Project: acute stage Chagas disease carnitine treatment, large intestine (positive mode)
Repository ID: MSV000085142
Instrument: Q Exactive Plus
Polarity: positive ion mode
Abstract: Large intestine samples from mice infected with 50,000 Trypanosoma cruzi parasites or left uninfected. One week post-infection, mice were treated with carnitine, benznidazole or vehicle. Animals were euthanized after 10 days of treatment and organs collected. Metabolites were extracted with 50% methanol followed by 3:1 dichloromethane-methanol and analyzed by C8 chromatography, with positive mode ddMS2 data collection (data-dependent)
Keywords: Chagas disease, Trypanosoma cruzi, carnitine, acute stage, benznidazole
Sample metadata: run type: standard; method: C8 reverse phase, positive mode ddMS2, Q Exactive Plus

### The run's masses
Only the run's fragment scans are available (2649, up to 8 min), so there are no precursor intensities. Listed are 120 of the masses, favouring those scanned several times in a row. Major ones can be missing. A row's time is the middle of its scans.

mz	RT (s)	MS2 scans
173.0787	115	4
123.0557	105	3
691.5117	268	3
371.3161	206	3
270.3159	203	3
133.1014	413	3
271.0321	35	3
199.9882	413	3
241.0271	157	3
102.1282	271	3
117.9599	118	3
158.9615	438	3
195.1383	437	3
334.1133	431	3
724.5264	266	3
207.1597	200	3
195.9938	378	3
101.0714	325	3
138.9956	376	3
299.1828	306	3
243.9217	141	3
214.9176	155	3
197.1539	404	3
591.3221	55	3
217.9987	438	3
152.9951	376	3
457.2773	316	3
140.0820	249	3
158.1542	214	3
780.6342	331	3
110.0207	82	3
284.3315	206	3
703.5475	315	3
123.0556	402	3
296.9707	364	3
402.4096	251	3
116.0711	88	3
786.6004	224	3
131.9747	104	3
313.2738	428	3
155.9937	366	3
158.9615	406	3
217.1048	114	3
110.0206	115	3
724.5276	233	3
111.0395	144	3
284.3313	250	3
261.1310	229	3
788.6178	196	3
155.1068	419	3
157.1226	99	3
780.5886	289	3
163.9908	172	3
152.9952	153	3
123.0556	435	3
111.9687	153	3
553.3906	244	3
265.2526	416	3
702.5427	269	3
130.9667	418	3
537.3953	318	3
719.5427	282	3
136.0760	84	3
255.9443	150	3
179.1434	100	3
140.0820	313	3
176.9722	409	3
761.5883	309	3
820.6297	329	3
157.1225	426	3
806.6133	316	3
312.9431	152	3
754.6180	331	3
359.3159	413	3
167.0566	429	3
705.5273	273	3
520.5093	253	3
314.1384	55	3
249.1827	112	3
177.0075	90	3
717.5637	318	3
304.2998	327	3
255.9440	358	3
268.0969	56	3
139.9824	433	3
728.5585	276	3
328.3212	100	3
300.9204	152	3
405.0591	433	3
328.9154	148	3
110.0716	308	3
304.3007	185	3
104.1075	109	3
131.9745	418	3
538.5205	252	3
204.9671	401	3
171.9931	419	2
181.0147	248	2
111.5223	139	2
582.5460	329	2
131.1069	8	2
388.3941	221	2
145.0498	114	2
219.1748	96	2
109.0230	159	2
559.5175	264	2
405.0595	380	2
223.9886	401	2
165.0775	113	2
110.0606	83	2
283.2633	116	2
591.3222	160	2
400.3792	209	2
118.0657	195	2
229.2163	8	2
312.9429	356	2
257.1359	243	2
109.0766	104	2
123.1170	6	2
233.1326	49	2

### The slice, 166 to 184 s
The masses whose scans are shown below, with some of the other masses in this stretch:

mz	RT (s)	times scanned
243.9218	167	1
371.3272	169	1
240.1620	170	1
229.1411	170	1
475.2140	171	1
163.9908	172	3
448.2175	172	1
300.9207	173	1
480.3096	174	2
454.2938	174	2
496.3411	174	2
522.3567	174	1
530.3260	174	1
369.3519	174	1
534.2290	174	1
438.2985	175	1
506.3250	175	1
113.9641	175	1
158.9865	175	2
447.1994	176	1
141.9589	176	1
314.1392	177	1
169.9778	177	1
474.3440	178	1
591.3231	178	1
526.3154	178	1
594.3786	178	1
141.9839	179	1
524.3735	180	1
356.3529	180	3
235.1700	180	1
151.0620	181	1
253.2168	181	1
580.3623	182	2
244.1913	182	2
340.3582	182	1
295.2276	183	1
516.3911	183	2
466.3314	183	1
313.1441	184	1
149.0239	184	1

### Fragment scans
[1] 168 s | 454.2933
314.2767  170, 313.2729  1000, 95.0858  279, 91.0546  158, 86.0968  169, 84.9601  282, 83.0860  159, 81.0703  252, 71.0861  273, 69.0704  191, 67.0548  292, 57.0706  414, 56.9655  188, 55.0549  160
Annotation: Composition C21H45NO7P+; not identified further. Confidence 0.99. Class: Glycerophospholipids.
Annotated peaks: 55.0549 C4H7+ | 57.0706 C4H9+ | 67.0548 C5H7+ | 69.0704 C5H9+ | 71.0861 C5H11+ | 81.0703 C6H9+ | 83.0860 C6H11+ | 86.0968 C5H12N+ | 91.0546 C7H7+ | 95.0858 C7H11+ | 313.2729 C19H37O3+

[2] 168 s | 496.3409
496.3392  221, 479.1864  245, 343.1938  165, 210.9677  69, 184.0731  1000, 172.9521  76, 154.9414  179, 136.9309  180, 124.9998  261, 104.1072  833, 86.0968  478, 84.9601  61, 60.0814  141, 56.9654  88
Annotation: Fragments are those of a lysophosphatidylcholine. Mass fits LPC 16:0, C24H50NO7P, as [M+H]+.
Annotated peaks: 60.0814 C3H10N+ | 86.0968 C5H12N+ | 104.1072 C5H14NO+ | 124.9998 C2H6O4P+ | 184.0731 C5H15NO4P+ | 496.3392 C24H51NO7P+ (precursor)

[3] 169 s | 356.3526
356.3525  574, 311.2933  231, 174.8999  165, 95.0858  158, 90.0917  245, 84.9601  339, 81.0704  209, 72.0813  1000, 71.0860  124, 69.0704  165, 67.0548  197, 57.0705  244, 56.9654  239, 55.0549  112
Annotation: Best ion formula, uncertain: C22H46NO2+. Confidence 0.81.
Annotated peaks: 55.0549 C4H7+ | 57.0705 C4H9+ | 67.0548 C5H7+ | 69.0704 C5H9+ | 71.0860 C5H11+ | 72.0813 C4H10N+ | 81.0704 C6H9+ | 90.0917 C4H12NO+ | 95.0858 C7H11+ | 356.3525 C22H46NO2+ (precursor)

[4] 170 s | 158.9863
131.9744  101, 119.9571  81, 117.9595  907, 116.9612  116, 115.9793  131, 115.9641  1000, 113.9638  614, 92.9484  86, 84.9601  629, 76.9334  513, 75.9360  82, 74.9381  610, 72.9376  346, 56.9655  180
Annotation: Likely inorganic or metal-containing ion. Confidence 0.80.

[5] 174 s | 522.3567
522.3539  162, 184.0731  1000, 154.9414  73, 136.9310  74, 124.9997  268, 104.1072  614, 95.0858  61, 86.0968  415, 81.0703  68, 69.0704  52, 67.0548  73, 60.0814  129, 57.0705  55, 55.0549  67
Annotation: LPC 18:1, C26H52NO7P, [M+H]+; lysophosphatidylcholine by its class-specific fragments.
Annotated peaks: 55.0549 C4H7+ | 57.0705 C4H9+ | 60.0814 C3H10N+ | 67.0548 C5H7+ | 69.0704 C5H9+ | 81.0703 C6H9+ | 86.0968 C5H12N+ | 95.0858 C7H11+ | 104.1072 C5H14NO+ | 124.9997 C2H6O4P+ | 184.0731 C5H15NO4P+ | 522.3539 C26H53NO7P+ (precursor)

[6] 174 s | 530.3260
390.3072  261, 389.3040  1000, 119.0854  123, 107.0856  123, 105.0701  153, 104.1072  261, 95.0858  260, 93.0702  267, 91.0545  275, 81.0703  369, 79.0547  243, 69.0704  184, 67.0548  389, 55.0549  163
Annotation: lysophosphatidylethanolamine; LPE 22:4; C27H48NO7P; [M+H]+.
Annotated peaks: 55.0549 C4H7+ | 67.0548 C5H7+ | 69.0704 C5H9+ | 79.0547 C6H7+ | 81.0703 C6H9+ | 91.0545 C7H7+ | 93.0702 C7H9+ | 95.0858 C7H11+ | 105.0701 C8H9+ | 107.0856 C8H11+ | 119.0854 C9H11+ | 389.3040 C25H41O3+

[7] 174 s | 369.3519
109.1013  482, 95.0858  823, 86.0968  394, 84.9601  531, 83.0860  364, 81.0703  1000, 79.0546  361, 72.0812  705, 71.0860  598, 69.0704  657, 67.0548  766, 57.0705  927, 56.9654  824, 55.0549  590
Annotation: By mass alone: 109.1013 C8H13+, 95.0858 C7H11+, 86.0968 C5H12N+, 83.0860 C6H11+, 81.0703 C6H9+, 79.0546 C6H7+, 72.0812 C4H10N+, 71.0860 C5H11+, 69.0704 C5H9+, 67.0548 C5H7+, 57.0705 C4H9+, 55.0549 C4H7+. No confident formula. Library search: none.

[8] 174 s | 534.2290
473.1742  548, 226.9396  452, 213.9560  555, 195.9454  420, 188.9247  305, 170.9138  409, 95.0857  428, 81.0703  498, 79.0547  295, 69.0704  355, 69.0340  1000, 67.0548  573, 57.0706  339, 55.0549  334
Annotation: By mass alone: 95.0857 C7H11+, 81.0703 C6H9+, 79.0547 C6H7+, 69.0704 C5H9+, 69.0340 C4H5O+, 67.0548 C5H7+, 57.0706 C4H9+, 55.0549 C4H7+. No confident formula. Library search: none.

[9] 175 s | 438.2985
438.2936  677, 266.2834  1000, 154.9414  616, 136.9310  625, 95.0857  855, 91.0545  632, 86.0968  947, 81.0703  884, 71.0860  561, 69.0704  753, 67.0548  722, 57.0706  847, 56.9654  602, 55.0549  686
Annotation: By mass alone: 95.0857 C7H11+, 91.0545 C7H7+, 86.0968 C5H12N+, 81.0703 C6H9+, 71.0860 C5H11+, 69.0704 C5H9+, 67.0548 C5H7+, 57.0706 C4H9+, 55.0549 C4H7+. Possible markers: 91.0545 (benzyl or tropylium). No confident formula. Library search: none.

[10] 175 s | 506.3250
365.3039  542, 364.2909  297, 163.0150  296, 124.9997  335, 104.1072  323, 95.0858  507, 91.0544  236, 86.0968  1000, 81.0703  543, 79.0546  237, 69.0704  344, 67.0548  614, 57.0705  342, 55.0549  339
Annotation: Best ion formula, uncertain: C25H49NO7P+. A better scan would help confirm this. Confidence 0.87.
Annotated peaks: 55.0549 C4H7+ | 57.0705 C4H9+ | 67.0548 C5H7+ | 69.0704 C5H9+ | 79.0546 C6H7+ | 81.0703 C6H9+ | 86.0968 C5H12N+ | 91.0544 C7H7+ | 95.0858 C7H11+ | 104.1072 C5H14NO+ | 124.9997 C2H6O4P+ | 163.0150 C5H8O4P+

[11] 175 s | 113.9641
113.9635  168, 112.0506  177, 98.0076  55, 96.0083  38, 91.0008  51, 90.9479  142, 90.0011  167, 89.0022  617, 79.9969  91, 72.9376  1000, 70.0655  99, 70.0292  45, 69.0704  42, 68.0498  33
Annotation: No confident formula. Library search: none.

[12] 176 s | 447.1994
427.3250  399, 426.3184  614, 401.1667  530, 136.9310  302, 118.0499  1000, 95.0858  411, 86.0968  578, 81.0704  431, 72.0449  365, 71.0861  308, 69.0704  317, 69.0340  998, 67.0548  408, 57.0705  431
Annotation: By mass alone: 118.0499 C4H8NO3+, 95.0858 C7H11+, 86.0968 C5H12N+, 81.0704 C6H9+, 72.0449 C3H6NO+, 71.0861 C5H11+, 69.0704 C5H9+, 69.0340 C4H5O+, 67.0548 C5H7+, 57.0705 C4H9+. No confident formula. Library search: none.

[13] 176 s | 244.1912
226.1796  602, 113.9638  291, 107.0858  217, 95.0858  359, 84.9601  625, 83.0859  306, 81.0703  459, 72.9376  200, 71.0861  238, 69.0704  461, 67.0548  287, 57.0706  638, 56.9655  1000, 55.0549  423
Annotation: Best ion formula, uncertain: C13H26NO3+. Confidence 0.82.
Annotated peaks: 55.0549 C4H7+ | 57.0706 C4H9+ | 67.0548 C5H7+ | 69.0704 C5H9+ | 71.0861 C5H11+ | 81.0703 C6H9+ | 83.0859 C6H11+ | 95.0858 C7H11+ | 107.0858 C8H11+ | 226.1796 C13H24NO2+ (H2O lost)

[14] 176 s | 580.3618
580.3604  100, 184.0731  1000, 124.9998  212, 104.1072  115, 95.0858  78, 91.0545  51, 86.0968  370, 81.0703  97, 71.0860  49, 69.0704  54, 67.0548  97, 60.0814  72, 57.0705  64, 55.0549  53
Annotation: Likely formula C28H54NO9P ([M+H]+, ion C28H55NO9P+). Confidence 0.78. Class: Glycerophospholipids.
Annotated peaks: 55.0549 C4H7+ | 57.0705 C4H9+ | 60.0814 C3H10N+ | 67.0548 C5H7+ | 69.0704 C5H9+ | 71.0860 C5H11+ | 81.0703 C6H9+ | 86.0968 C5H12N+ | 91.0545 C7H7+ | 95.0858 C7H11+ | 104.1072 C5H14NO+ | 124.9998 C2H6O4P+ | 184.0731 C5H15NO4P+ | 580.3604 C28H55NO9P+ (precursor)

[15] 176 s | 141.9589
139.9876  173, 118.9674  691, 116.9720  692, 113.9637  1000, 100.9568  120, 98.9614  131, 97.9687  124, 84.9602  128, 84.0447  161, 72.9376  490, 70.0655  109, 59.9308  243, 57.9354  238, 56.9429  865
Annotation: Likely inorganic or metal-containing ion. Confidence 0.80.

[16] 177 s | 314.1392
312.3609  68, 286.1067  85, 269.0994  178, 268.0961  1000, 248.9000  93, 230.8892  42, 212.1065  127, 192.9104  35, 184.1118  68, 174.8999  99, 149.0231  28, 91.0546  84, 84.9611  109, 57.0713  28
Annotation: [M+H]+ of C18H19NO4, probably Coumarin 314, CCOC(=O)c1cc2cc3c4c(c2oc1=O)CCCN4CCC3. A better scan would help confirm this. Confidence 0.76.
Annotated peaks: 91.0546 C7H7+ benzyl/tropylium | 184.1118 C13H14N+ | 212.1065 C14H14NO+ | 268.0961 C16H14NO3+ (C2H6O lost) | 286.1067 C16H16NO4+ (C2H4 lost)
Ranked candidates for C18H19NO4 [M+H]+: Coumarin 314, CCOC(=O)c1cc2cc3c4c(c2oc1=O)CCCN4CCC3, p=76% | none of these, p=24%

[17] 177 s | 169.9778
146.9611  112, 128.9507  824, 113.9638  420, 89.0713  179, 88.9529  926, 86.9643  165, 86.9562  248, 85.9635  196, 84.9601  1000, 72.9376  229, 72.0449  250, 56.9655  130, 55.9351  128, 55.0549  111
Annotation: No confident formula. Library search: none.

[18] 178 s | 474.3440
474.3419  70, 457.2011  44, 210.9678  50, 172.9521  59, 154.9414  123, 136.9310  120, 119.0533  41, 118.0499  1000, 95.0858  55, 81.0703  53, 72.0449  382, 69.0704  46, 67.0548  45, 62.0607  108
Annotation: By mass alone: 118.0499 C4H8NO3+, 95.0858 C7H11+, 81.0703 C6H9+, 72.0449 C3H6NO+, 62.0607 C2H8NO+. Formula candidates: C25H48NO7+, score 0.42. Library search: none.

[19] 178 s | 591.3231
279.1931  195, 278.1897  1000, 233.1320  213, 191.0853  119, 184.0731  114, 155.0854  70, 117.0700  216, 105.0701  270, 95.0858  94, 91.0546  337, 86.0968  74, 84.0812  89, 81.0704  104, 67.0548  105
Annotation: Best ion formula, uncertain: C38H43N2O4+. Confidence 0.71.
Annotated peaks: 67.0548 C5H7+ | 81.0704 C6H9+ | 84.0812 C5H10N+ | 86.0968 C5H12N+ | 91.0546 C7H7+ | 95.0858 C7H11+ | 105.0701 C8H9+ | 117.0700 C9H9+ | 155.0854 C12H11+ | 191.0853 C15H11+ | 233.1320 C18H17+ | 278.1897 C20H24N+

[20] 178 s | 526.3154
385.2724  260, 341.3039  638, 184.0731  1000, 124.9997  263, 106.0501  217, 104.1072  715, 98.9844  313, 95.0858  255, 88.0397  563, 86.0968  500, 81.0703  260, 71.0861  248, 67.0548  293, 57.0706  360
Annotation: A weak lead: LPS 18:0, C24H48NO9P, [M+H]+. Confidence 0.66.
Annotated peaks: 57.0706 C4H9+ | 67.0548 C5H7+ | 71.0861 C5H11+ | 81.0703 C6H9+ | 86.0968 C5H12N+ | 88.0397 C3H6NO2+ | 95.0858 C7H11+ | 98.9844 H4O4P+ | 104.1072 C5H14NO+ | 106.0501 C3H8NO3+ | 124.9997 C2H6O4P+ | 184.0731 C5H15NO4P+ | 385.2724 C18H42O6P+

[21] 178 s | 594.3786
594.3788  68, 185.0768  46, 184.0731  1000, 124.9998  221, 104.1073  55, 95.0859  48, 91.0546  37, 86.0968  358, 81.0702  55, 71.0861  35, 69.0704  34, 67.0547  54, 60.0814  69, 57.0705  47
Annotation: Likely the lipid PC 21:1;O (C29H57NO9P, [M]+). Confidence 0.81.
Annotated peaks: 57.0705 C4H9+ | 60.0814 C3H10N+ | 67.0547 C5H7+ | 81.0702 C6H9+ | 86.0968 C5H12N+ | 95.0859 C7H11+ | 104.1073 C5H14NO+ | 124.9998 C2H6O4P+ | 184.0731 C5H15NO4P+ | 594.3788 C29H57NO9P+ (precursor)

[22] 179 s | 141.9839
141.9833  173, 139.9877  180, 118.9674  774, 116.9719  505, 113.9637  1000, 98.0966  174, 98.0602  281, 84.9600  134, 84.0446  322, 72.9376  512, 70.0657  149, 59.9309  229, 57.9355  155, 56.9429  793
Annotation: Likely inorganic or metal-containing ion. Confidence 0.80.

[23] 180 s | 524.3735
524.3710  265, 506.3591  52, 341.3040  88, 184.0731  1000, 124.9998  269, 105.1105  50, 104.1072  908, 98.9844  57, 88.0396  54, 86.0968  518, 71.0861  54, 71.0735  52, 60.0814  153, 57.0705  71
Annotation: Lipid: LPC 18:0 (C26H54NO7P, [M+H]+).
Annotated peaks: 57.0705 C4H9+ | 60.0814 C3H10N+ | 71.0861 C5H11+ | 86.0968 C5H12N+ | 88.0396 C3H6NO2+ | 98.9844 H4O4P+ | 104.1072 C5H14NO+ | 124.9998 C2H6O4P+ | 184.0731 C5H15NO4P+ | 506.3591 C26H53NO6P+ (H2O lost) | 524.3710 C26H55NO7P+ (precursor)

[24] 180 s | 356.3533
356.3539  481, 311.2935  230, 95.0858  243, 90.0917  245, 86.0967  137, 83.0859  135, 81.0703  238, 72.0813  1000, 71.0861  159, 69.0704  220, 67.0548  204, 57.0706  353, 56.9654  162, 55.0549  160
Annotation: Best ion formula, uncertain: C22H46NO2+. Confidence 0.57.
Annotated peaks: 55.0549 C4H7+ | 57.0706 C4H9+ | 67.0548 C5H7+ | 69.0704 C5H9+ | 71.0861 C5H11+ | 72.0813 C4H10N+ | 81.0703 C6H9+ | 83.0859 C6H11+ | 86.0967 C5H12N+ | 90.0917 C4H12NO+ | 95.0858 C7H11+ | 311.2935 C20H39O2+ (C2H7N lost) | 356.3539 C22H46NO2+ (precursor)

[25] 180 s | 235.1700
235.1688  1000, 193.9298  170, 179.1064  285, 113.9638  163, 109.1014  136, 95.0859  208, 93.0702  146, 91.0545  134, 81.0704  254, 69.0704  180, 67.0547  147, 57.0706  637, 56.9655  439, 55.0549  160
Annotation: [M+H]+ of C15H22O2; a weak lead is 3,5-Ditert-butyl-4-hydroxybenzaldehyde, CC(C)(C)c1cc(C=O)cc(C(C)(C)C)c1O or something close to it. Confidence 0.50.
Annotated peaks: 55.0549 C4H7+ | 57.0706 C4H9+ | 67.0547 C5H7+ | 69.0704 C5H9+ | 81.0704 C6H9+ | 91.0545 C7H7+ | 93.0702 C7H9+ | 95.0859 C7H11+ | 109.1014 C8H13+ | 179.1064 C11H15O2+ (C4H8 lost) | 235.1688 C15H23O2+ (precursor)
Ranked candidates for C15H22O2 [M+H]+: 3,5-Ditert-butyl-4-hydroxybenzaldehyde, CC(C)(C)c1cc(C=O)cc(C(C)(C)C)c1O, p=13% | 3,5-Di-tert-butylsalicylaldehyde, CC(C)(C)c1cc(C=O)c(O)c(C(C)(C)C)c1, p=12% | none of these, p=75%

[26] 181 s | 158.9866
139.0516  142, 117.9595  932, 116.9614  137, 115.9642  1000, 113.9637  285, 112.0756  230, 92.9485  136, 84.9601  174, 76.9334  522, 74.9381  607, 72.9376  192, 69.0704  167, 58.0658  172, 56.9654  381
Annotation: Likely inorganic or metal-containing ion. Confidence 0.80.

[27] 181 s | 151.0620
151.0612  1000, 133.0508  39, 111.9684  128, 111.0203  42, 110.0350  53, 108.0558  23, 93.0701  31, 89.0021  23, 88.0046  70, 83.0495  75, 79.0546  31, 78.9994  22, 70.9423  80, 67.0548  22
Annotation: Best ion formula, uncertain: C6H7N4O+. A better scan would help confirm this.

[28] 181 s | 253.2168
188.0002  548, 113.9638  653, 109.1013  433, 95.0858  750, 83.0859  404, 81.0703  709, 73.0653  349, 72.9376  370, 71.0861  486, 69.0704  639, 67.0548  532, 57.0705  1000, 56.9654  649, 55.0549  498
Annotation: Composition C16H29O2+; not identified further. Confidence 1.00. Class: Fatty Acyls.
Annotated peaks: 55.0549 C4H7+ | 57.0705 C4H9+ | 67.0548 C5H7+ | 69.0704 C5H9+ | 71.0861 C5H11+ | 73.0653 C4H9O+ | 81.0703 C6H9+ | 83.0859 C6H11+ | 95.0858 C7H11+ | 109.1013 C8H13+

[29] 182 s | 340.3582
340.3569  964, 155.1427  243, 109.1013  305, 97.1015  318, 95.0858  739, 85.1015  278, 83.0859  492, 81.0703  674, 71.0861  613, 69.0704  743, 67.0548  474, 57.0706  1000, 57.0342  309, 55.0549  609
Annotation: Likely formula C22H45NO ([M+H]+, ion C22H46NO+). Confidence 0.73.
Annotated peaks: 55.0549 C4H7+ | 57.0342 C3H5O+ | 57.0706 C4H9+ | 67.0548 C5H7+ | 69.0704 C5H9+ | 71.0861 C5H11+ | 81.0703 C6H9+ | 83.0859 C6H11+ | 85.1015 C6H13+ | 95.0858 C7H11+ | 97.1015 C7H13+ | 109.1013 C8H13+ | 155.1427 C10H19O+ | 340.3569 C22H46NO+ (precursor)
Ranked candidates for C22H45NO [M+H]+: Docosanamide, CCCCCCCCCCCCCCCCCCCCCC(N)=O, p=23% | none of these, p=77%

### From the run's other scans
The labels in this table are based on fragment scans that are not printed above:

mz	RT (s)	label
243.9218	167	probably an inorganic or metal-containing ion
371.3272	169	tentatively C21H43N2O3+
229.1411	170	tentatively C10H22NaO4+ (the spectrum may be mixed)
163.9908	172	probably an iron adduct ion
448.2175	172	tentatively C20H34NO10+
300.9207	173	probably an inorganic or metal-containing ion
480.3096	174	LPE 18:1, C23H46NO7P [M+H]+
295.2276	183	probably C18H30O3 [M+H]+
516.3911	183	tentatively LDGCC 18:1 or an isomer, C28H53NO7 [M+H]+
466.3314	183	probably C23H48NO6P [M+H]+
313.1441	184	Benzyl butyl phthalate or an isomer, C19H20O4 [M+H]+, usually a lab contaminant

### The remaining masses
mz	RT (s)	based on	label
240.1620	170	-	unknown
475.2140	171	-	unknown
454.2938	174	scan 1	C21H45NO7P+
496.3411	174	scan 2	LPC 16:0, C24H50NO7P [M+H]+
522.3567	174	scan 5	LPC 18:1, C26H52NO7P [M+H]+
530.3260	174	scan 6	LPE 22:4, C27H48NO7P [M+H]+
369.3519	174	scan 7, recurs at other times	unknown (perhaps background, or a peak's tail)
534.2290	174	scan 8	unknown
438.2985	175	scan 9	unknown
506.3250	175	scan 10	tentatively C25H49NO7P+
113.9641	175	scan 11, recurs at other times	unknown (perhaps background, or a peak's tail)
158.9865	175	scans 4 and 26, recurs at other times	probably an inorganic or metal-containing ion (perhaps background, or a peak's tail)
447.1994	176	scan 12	unknown
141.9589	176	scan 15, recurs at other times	probably an inorganic or metal-containing ion (perhaps background, or a peak's tail)
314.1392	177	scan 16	likely Coumarin 314, C18H19NO4 [M+H]+, usually a lab contaminant
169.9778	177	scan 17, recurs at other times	unknown (perhaps background, or a peak's tail)
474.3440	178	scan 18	unknown
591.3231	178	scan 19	tentatively C38H43N2O4+
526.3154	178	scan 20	tentatively LPS 18:0, C24H48NO9P [M+H]+
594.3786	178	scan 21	likely PC 21:1;O, C29H57NO9P [M]+
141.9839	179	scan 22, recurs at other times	probably an inorganic or metal-containing ion (perhaps background, or a peak's tail)
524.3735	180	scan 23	LPC 18:0, C26H54NO7P [M+H]+
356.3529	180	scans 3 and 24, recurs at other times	tentatively C22H46NO2+ (perhaps background, or a peak's tail)
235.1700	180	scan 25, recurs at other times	tentatively 3,5-Ditert-butyl-4-hydroxybenzaldehyde or an isomer, C15H22O2 [M+H]+, usually a lab contaminant (perhaps background, or a peak's tail)
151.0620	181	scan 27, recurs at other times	tentatively C6H7N4O+ (perhaps background, or a peak's tail)
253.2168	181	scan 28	C16H29O2+
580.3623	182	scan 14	probably C28H54NO9P [M+H]+
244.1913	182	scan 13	tentatively C13H26NO3+
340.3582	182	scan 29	probably C22H45NO [M+H]+
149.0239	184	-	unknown